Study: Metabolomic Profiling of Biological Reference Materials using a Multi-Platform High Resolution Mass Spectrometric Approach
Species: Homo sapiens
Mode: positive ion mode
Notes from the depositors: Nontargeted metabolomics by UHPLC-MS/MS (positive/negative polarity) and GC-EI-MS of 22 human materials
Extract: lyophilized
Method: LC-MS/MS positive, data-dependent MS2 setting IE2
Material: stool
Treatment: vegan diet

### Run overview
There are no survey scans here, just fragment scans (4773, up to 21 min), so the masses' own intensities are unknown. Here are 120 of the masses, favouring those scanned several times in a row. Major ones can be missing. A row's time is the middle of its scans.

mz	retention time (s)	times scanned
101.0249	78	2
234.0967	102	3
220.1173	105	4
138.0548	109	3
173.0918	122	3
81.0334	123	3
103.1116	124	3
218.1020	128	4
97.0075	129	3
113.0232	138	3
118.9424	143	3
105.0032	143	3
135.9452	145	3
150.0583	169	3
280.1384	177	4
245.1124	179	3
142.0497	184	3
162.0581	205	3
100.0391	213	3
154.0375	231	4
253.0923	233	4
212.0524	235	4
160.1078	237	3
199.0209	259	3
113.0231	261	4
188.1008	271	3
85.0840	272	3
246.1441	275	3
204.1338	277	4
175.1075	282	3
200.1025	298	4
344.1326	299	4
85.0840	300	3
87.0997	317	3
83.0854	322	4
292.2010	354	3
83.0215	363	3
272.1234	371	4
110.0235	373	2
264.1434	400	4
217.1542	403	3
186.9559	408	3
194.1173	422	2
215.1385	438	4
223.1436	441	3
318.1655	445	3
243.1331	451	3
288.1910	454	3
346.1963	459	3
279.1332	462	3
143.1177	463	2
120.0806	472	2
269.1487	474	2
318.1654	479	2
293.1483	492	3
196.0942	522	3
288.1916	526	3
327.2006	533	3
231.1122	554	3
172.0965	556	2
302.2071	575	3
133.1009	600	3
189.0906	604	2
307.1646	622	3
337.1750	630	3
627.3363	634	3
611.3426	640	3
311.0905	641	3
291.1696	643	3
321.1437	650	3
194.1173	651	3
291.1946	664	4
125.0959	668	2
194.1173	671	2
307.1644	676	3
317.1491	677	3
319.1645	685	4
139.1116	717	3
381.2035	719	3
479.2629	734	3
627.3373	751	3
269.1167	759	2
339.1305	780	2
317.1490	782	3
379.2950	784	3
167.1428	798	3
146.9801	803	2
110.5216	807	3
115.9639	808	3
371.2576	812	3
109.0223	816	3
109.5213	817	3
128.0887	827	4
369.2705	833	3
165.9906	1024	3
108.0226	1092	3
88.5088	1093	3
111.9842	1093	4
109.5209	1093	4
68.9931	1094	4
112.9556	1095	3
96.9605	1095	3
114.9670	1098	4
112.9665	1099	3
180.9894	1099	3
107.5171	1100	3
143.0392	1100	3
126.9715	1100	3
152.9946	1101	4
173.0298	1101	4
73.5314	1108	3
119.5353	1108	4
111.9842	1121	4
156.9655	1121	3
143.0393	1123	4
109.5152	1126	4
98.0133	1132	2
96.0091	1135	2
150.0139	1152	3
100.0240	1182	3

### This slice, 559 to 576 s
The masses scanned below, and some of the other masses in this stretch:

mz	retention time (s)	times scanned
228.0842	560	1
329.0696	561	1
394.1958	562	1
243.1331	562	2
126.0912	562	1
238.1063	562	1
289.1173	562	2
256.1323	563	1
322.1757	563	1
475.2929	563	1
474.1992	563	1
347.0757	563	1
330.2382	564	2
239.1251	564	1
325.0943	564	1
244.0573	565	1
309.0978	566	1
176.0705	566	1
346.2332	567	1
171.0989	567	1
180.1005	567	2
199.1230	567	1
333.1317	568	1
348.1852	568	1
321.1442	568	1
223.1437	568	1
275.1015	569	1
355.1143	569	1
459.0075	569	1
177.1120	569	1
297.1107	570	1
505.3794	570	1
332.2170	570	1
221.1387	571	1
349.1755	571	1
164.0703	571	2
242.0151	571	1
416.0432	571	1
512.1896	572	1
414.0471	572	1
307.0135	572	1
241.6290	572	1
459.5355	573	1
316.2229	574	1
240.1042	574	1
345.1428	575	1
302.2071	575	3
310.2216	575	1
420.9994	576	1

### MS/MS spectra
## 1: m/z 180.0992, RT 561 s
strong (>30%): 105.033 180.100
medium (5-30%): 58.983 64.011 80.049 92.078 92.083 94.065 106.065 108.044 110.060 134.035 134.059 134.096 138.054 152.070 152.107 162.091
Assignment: Fragments with one fitting formula: 110.060 C6H8NO+, 108.044 C6H6NO+, 106.065 C7H8N+. No confident formula. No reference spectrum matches.

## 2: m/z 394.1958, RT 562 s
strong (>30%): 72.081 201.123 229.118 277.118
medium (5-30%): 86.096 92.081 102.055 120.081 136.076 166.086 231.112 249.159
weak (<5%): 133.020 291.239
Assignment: [M+H]+ of C19H27N3O6; a weak lead is Val-Glu-Phe, CC(C)C(N)C(=O)NC(CCC(=O)O)C(=O)NC(Cc1ccccc1)C(=O)O or something close to it. Confidence 0.68. Likely class: Carboxylic acids and derivatives.
Assigned peaks:
72.081 = C4H10N+
86.096 = C5H12N+
102.055 = C4H8NO2+
120.081 = C8H10N+
136.076 = C8H10NO+
166.086 = C9H12NO2+
201.123 = C9H17N2O3+
229.118 = C10H17N2O4+
231.112 = C13H15N2O2+
249.159 = C14H21N2O2+
277.118 = C14H17N2O4+

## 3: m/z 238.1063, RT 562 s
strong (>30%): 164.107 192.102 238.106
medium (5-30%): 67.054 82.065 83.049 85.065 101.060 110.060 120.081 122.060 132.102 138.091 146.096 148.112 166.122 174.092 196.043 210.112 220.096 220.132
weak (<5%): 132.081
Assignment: Likely formula C12H15NO4 ([M+H]+, ion C12H16NO4+). Confidence 0.75.
Assigned peaks:
67.054 = C5H7+
82.065 = C5H8N+
83.049 = C5H7O+
85.065 = C5H9O+
101.060 = C5H9O2+
110.060 = C6H8NO+
120.081 = C8H10N+
122.060 = C7H8NO+
132.081 = C9H10N+
138.091 = C8H12NO+
146.096 = C10H12N+ (loss of C2H4O4)
148.112 = C10H14N+ (loss of C2H2O4)
164.107 = C10H14NO+ (loss of C2H2O3)
166.122 = C10H16NO+ (loss of C2O3)
174.092 = C11H12NO+ (loss of CH2O2 + H2O)
192.102 = C11H14NO2+ (loss of CH2O2)
210.112 = C11H16NO3+ (loss of CO)
220.096 = C12H14NO3+ (loss of H2O)
238.106 = C12H16NO4+ (precursor)

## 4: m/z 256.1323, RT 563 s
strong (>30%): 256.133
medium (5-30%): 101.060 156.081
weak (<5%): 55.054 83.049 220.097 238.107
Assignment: Likely formula C16H18NO2 ([M]+, ion C16H18NO2+). Confidence 0.92. Likely class: Pyridines and derivatives.
Assigned peaks:
55.054 = C4H7+
83.049 = C5H7O+
101.060 = C5H9O2+
156.081 = C11H10N+
256.133 = C16H18NO2+ (precursor)
Chance of each structure for C16H18NO2 [M]+:
O=C(O)CCCC[n+]1ccc(-c2ccccc2)cc1 (in silico) (0.17)
other (0.83)

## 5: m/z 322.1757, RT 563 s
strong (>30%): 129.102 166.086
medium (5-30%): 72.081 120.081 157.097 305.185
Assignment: Likely formula C16H23N3O4 ([M+H]+, ion C16H24N3O4+). Confidence 0.99.
Assigned peaks:
72.081 = C4H10N+
120.081 = C8H10N+
129.102 = C6H13N2O+
157.097 = C7H13N2O2+
166.086 = C9H12NO2+

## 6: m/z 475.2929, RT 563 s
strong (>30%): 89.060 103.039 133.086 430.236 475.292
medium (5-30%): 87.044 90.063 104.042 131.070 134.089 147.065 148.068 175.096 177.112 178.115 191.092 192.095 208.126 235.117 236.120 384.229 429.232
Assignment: Likely formula C20H40O11 ([M+NH4]+, ion C20H44NO11+). The selected precursor is its M+1 isotope peak. Confidence 0.87.

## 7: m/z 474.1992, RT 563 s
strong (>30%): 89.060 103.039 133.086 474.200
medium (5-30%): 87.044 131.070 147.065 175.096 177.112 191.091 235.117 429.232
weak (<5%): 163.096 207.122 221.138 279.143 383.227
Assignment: Fragments with one fitting formula: 163.096 C7H15O4+, 147.065 C6H11O4+, 133.086 C6H13O3+, 131.070 C6H11O3+, 103.039 C4H7O3+, 89.060 C4H9O2+, 87.044 C4H7O2+. Ranked ion formulas (unconfirmed): C18H36NO11S+, score 0.12. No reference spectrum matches.

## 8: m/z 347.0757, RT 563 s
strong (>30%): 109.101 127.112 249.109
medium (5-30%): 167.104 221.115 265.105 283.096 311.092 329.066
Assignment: Likely formula C12H20O8S ([M+Na]+, ion C12H20NaO8S+). Confidence 0.84.
Assigned peaks:
109.101 = C8H13+
127.112 = C8H15O+
167.104 = C8H16NaO2+
221.115 = C11H18NaO3+
249.109 = C12H18NaO4+ (loss of H2O4S)
265.105 = C12H18NaO5+ (loss of H2O3S)
329.066 = C12H18NaO7S+ (loss of H2O)

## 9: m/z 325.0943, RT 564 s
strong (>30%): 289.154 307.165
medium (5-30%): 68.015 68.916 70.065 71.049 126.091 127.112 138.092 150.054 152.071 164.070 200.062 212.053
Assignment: Appears at about the same time as scan 8, and the two masses fit one molecule, C12H20O8S, as [M+Na]+ there and [M+H]+ here. Without that clue: Tentative composition C16H18KN2O3+. Another ion of the same compound would help confirm this.

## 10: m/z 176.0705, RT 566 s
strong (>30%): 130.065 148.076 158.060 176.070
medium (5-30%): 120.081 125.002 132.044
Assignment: Likely formula C10H9NO2 ([M+H]+, ion C10H10NO2+). Confidence 0.93.
Assigned peaks:
120.081 = C8H10N+ (loss of C2O2)
130.065 = C9H8N+ (loss of CH2O2)
132.044 = C8H6NO+ (loss of C2H4O)
148.076 = C9H10NO+ (loss of CO)
158.060 = C10H8NO+ (loss of H2O)
176.070 = C10H10NO2+ (precursor)

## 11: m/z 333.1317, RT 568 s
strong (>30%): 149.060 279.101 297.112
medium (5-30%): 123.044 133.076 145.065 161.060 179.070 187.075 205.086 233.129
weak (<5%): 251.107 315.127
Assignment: The ion is C18H21O6+. Confidence 1.00.
Assigned peaks:
123.044 = C7H7O2+
145.065 = C10H9O+
149.060 = C9H9O2+
161.060 = C10H9O2+
179.070 = C10H11O3+
187.075 = C12H11O2+
205.086 = C12H13O3+
251.107 = C17H15O2+
279.101 = C18H15O3+ (loss of 3 H2O)
297.112 = C18H17O4+ (loss of 2 H2O)

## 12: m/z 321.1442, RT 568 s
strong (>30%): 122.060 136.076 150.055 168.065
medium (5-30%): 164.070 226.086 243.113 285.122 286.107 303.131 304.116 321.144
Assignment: Tentative composition C16H21N2O5+. Confidence 0.56.
Assigned peaks:
122.060 = C7H8NO+
136.076 = C8H10NO+
150.055 = C8H8NO2+
164.070 = C9H10NO2+
168.065 = C8H10NO3+
226.086 = C14H12NO2+
243.113 = C14H15N2O2+ (loss of C2H6O3)
285.122 = C16H17N2O3+ (loss of 2 H2O)
286.107 = C16H16NO4+ (loss of H2O + NH3)
321.144 = C16H21N2O5+ (precursor)
Chance of each structure for C16H20N2O5 [M+H]+:
CC1=C(O)C(=CO)C(CO)=CN1Cc1cnc(C)c(O)c1CO (0.07)
Cc1ncc(Cc2nc(C)c(O)c(CO)c2CO)c(CO)c1O (0.04)
Cc1ncc(CO)c(Cc2nc(C)c(O)c(CO)c2CO)c1O (0.04)
CC1=C(O)C(=CO)C(CO)=CN1Cc1c(CO)cnc(C)c1O (0.03)
other (0.82)

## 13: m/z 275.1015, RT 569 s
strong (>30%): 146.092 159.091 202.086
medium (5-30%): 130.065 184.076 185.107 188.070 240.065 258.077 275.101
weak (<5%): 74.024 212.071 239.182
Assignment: Likely formula C14H14N2O4 ([M+H]+, ion C14H15N2O4+). Confidence 0.95.
Assigned peaks:
74.024 = C2H4NO2+
130.065 = C9H8N+
159.091 = C10H11N2+
184.076 = C12H10NO+ (loss of C2H5NO3)
185.107 = C12H13N2+ (loss of C2H2O4)
188.070 = C11H10NO2+ (loss of C3H5NO2)
202.086 = C12H12NO2+ (loss of C2H3NO2)
212.071 = C13H10NO2+ (loss of CH5NO2)
240.065 = C14H10NO3+ (loss of H2O + NH3)
275.101 = C14H15N2O4+ (precursor)
Chance of each structure for C14H14N2O4 [M+H]+:
CC1(C(=O)O)NC(C(=O)O)Cc2c1[nH]c1ccccc21 (0.31)
O=C(O)CC1NC(C(=O)O)Cc2c1[nH]c1ccccc21 (in silico) (0.09)
3-(1H-indol-3-yl)-2-(2-oxopropanoylamino)propanoic acid, CC(=O)C(=O)NC(Cc1c[nH]c2ccccc12)C(=O)O (in silico) (0.03)
other (0.57)

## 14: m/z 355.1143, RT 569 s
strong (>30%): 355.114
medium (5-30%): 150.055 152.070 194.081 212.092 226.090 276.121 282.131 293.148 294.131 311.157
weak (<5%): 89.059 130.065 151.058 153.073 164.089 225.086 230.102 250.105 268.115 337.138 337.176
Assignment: The ion is C18H20NaO6+. Another ion of the same compound would help confirm this.

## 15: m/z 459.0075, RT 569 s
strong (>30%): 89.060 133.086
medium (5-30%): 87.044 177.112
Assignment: Fragments with one fitting formula: 133.086 C6H13O3+, 89.060 C4H9O2+, 87.044 C4H7O2+. Ranked ion formulas (unconfirmed): C13H17O14P2+, score 0.41. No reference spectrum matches.

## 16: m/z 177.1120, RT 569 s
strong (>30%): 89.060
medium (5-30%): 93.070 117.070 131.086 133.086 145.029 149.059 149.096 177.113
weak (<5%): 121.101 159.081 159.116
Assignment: The ion is C8H17O4+. Confidence 1.00.
Assigned peaks:
89.060 = C4H9O2+ (loss of C4H8O2)
93.070 = C7H9+
133.086 = C6H13O3+ (loss of C2H4O)
177.113 = C8H17O4+ (precursor)

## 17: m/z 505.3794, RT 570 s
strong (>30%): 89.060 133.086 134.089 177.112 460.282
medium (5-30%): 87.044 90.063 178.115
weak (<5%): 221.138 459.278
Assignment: Fragments with one fitting formula: 133.086 C6H13O3+, 89.060 C4H9O2+, 87.044 C4H7O2+. No confident formula. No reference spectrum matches.

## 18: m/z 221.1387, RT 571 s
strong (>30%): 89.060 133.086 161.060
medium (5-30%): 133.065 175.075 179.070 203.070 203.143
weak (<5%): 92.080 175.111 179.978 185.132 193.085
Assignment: Fragments with one fitting formula: 133.086 C6H13O3+, 89.060 C4H9O2+. No confident formula. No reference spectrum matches.

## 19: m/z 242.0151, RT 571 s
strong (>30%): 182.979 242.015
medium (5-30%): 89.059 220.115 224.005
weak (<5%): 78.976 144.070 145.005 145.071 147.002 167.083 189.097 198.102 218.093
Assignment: Mass differences fit H2O to 224.005. No confident formula. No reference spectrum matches.

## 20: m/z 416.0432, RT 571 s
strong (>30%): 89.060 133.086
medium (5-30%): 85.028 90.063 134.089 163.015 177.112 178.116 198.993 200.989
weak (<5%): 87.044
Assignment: Fragments with one fitting formula: 133.086 C6H13O3+, 89.060 C4H9O2+, 85.028 C4H5O2+. No confident formula. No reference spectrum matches.

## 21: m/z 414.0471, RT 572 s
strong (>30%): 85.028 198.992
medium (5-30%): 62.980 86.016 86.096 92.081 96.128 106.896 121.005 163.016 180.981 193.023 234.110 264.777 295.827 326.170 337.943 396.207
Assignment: [M+NH4]+ of C12H19Cl3O8; a weak lead is Sucralose, OCC1OC(OC2(CCl)OC(CCl)C(O)C2O)C(O)C(O)C1Cl or something close to it. Another ion of the same compound would help confirm this. Confidence 0.59.
Assigned peaks:
85.028 = C4H5O2+
121.005 = C4H6ClO2+
163.016 = C6H8ClO3+
180.981 = C6H7Cl2O2+
198.992 = C6H9Cl2O3+

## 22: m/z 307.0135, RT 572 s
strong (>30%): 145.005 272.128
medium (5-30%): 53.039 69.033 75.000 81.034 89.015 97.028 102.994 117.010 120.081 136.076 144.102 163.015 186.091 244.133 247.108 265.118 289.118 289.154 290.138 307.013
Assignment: Fragments with one fitting formula: 97.028 C5H5O2+, 81.034 C5H5O+, 69.033 C4H5O+, 53.039 C4H5+. No confident formula. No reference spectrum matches.

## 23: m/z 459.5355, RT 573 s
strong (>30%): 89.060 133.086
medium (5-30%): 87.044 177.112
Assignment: Fragments with one fitting formula: 133.086 C6H13O3+, 89.060 C4H9O2+, 87.044 C4H7O2+. No confident formula. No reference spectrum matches.

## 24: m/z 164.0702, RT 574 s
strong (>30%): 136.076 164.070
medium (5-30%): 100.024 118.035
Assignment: The ion is C9H10NO2+. Confidence 1.00.
Assigned peaks:
136.076 = C8H10NO+ (loss of CO)
164.070 = C9H10NO2+ (precursor)

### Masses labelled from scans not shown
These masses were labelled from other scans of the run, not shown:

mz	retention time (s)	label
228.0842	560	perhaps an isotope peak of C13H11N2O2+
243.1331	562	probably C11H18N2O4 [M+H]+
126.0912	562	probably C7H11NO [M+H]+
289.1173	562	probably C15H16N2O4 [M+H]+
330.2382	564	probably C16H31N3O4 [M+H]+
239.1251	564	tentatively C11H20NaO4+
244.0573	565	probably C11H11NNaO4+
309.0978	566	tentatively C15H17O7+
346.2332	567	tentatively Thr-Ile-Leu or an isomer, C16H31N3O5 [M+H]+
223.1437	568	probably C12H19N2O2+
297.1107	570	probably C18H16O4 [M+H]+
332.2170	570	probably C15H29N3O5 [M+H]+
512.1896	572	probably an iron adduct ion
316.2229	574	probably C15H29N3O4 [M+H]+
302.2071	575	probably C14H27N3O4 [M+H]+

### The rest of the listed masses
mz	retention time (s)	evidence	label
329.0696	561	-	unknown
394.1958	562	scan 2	tentatively Val-Glu-Phe or an isomer, C19H27N3O6 [M+H]+
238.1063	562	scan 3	probably C12H15NO4 [M+H]+
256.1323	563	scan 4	probably C16H18NO2 [M]+
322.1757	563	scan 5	probably C16H23N3O4 [M+H]+
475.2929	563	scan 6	perhaps an isotope peak of C20H44NO11+
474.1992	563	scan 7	unknown
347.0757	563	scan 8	probably C12H20O8S [M+Na]+
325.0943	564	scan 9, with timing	tentatively C16H18KN2O3+, though it may just be [M+H]+ of the molecule that gives 347.0757 (C12H20O8S)
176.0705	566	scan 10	probably C10H9NO2 [M+H]+
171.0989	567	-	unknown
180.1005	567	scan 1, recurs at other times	unknown (perhaps background, or a peak's tail)
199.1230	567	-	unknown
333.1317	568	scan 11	C18H21O6+
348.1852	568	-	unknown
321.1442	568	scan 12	tentatively C16H21N2O5+
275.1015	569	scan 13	probably C14H14N2O4 [M+H]+
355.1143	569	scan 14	probably C18H20NaO6+
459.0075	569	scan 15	unknown
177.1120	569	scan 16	C8H17O4+
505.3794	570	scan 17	unknown
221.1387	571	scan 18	unknown
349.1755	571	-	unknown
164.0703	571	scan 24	C9H10NO2+
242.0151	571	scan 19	unknown
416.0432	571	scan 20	unknown
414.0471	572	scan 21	tentatively Sucralose or an isomer, C12H19Cl3O8 [M+NH4]+
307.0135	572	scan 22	unknown
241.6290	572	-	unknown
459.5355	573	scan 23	unknown
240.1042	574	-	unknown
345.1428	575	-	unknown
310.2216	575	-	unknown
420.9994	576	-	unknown